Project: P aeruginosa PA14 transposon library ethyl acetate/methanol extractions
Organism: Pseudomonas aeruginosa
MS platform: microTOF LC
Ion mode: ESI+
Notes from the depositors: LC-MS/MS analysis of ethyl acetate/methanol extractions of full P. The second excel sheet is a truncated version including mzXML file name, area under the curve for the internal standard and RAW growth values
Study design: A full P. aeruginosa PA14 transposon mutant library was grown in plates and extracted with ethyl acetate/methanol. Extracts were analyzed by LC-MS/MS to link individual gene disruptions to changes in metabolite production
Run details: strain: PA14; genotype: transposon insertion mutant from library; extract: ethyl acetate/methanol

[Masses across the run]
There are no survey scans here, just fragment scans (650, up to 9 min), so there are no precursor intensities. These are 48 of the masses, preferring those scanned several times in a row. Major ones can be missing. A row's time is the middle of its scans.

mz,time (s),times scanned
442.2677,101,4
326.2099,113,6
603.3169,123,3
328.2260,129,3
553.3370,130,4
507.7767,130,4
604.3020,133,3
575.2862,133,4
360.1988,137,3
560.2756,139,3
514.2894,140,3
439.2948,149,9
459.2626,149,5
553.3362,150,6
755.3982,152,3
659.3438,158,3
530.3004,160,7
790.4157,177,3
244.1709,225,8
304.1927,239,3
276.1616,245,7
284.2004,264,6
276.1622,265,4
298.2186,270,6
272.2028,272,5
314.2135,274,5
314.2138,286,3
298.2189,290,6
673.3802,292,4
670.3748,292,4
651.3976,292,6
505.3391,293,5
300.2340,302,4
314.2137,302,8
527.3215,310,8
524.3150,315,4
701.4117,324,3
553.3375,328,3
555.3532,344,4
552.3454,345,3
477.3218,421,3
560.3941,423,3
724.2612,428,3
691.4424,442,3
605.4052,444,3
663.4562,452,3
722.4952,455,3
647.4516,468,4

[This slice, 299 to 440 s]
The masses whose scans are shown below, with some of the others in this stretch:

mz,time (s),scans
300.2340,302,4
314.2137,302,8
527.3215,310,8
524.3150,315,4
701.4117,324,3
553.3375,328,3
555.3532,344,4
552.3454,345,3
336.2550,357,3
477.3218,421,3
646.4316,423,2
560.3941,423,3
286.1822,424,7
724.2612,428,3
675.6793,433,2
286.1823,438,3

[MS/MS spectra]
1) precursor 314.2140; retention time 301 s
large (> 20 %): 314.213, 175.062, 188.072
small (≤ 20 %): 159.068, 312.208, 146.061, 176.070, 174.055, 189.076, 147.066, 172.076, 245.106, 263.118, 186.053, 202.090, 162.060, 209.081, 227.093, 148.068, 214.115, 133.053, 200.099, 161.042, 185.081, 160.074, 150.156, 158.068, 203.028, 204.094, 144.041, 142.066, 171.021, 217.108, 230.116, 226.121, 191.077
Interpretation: Likely formula C20H27NO2 ([M+H]+, ion C20H28NO2+). (p = 0.93). Class: Quinolines and derivatives.
Peak formulas, by exact mass:
- 142.066: C10H8N+
- 146.061: C9H8NO+
- 172.076: C11H10NO+
- 174.055: C10H8NO2+
- 176.070: C10H10NO2+
- 186.053: C11H8NO2+
- 188.072: C11H10NO2+
- 226.121: C15H16NO+ loss of C5H12O
- 230.116: C14H16NO2+ loss of C6H12
Chance of each structure for C20H27NO2 [M+H]+:
- 1-hydroxy-2-[(Z)-undec-4-enyl]quinolin-4-one, CCCCCCC=CCCCc1cc(=O)c2ccccc2n1O 0.22
- CCCCCCC=CCCCc1[nH]c2ccccc2c(=O)c1O (in silico) 0.03
- none of these 0.75

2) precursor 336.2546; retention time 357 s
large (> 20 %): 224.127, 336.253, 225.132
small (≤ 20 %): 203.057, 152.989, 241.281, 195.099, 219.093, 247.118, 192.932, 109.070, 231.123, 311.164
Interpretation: The ion is C20H34NO3+. (p = 0.92).
Peak formulas, by exact mass:
- 224.127: C12H18NO3+
- 336.253: C20H34NO3+ (precursor)

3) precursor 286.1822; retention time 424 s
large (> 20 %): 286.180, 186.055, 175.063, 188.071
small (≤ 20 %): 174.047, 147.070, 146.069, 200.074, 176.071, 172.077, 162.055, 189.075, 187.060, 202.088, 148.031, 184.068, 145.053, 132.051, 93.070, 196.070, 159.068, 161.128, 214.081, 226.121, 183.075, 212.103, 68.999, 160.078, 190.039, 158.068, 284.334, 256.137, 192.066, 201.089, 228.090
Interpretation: Likely formula C18H23NO2 ([M+H]+, ion C18H24NO2+). (p = 0.93). Class: Quinolines and derivatives.
Peak formulas, by exact mass:
- 93.070: C7H9+
- 162.055: C9H8NO2+
- 172.077: C11H10NO+
- 176.071: C10H10NO2+
- 186.055: C11H8NO2+
- 188.071: C11H10NO2+ loss of C7H14
- 202.088: C12H12NO2+ loss of C6H12
- 226.121: C15H16NO+ loss of C3H8O
- 286.180: C18H24NO2+ (precursor)
Chance of each structure for C18H23NO2 [M+H]+:
- 1-hydroxy-2-(non-1-en-1-yl)quinolin-4-one, CCCCCCCC=Cc1cc(=O)c2ccccc2n1O 0.26
- CCCCCCCC=Cc1[nH]c2ccccc2c(=O)c1O (in silico) 0.09
- none of these 0.65

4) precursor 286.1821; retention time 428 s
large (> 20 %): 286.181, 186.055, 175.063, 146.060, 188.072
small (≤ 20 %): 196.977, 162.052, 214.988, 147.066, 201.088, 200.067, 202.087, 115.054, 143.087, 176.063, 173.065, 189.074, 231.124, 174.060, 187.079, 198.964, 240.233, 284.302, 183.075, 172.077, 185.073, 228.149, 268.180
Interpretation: Likely formula C18H23NO2 ([M+H]+, ion C18H24NO2+). (p = 0.92). Class: Quinolines and derivatives.
Peak formulas, by exact mass:
- 115.054: C9H7+
- 143.087: C11H11+
- 146.060: C9H8NO+
- 172.077: C11H10NO+
- 186.055: C11H8NO2+
- 188.072: C11H10NO2+ loss of C7H14
- 202.087: C12H12NO2+ loss of C6H12
- 286.181: C18H24NO2+ (precursor)

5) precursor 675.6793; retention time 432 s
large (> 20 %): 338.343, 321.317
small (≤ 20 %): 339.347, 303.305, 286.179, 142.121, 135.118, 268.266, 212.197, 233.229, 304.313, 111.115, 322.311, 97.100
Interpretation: The ion is C44H87N2O2+. (p = 0.99). Class: Fatty Acyls.
Peak formulas, by exact mass:
- 135.118: C10H15+
- 142.121: C8H16NO+
- 303.305: C22H39+
- 321.317: C22H41O+
- 338.343: C22H44NO+

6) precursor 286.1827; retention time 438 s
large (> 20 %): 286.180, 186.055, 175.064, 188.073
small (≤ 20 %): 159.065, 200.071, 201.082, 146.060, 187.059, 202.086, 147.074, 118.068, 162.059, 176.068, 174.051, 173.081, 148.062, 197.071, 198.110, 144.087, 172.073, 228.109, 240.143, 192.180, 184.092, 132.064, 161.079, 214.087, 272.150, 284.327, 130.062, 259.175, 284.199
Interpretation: Likely formula C18H23NO2 ([M+H]+, ion C18H24NO2+). (p = 0.93). Class: Quinolines and derivatives.
Peak formulas, by exact mass:
- 146.060: C9H8NO+
- 186.055: C11H8NO2+
- 188.073: C11H10NO2+ loss of C7H14
- 200.071: C12H10NO2+ loss of C6H14
- 202.086: C12H12NO2+ loss of C6H12
- 214.087: C13H12NO2+ loss of C5H12
- 286.180: C18H24NO2+ (precursor)

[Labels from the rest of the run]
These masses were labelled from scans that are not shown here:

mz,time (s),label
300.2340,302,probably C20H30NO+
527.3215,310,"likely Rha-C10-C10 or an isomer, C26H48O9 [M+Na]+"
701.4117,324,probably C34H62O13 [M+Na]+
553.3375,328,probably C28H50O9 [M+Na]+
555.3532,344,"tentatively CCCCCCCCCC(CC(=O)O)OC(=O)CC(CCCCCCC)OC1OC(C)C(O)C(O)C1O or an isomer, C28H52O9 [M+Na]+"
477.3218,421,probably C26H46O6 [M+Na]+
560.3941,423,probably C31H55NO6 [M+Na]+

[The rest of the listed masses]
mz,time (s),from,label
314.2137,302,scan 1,probably C20H27NO2 [M+H]+
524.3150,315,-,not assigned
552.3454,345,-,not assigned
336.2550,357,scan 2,C20H34NO3+
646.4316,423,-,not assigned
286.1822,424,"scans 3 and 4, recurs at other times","probably C18H23NO2 [M+H]+ (perhaps background, or a peak's tail)"
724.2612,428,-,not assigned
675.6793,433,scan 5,C44H87N2O2+
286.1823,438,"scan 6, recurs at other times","probably C18H23NO2 [M+H]+ (perhaps background, or a peak's tail)"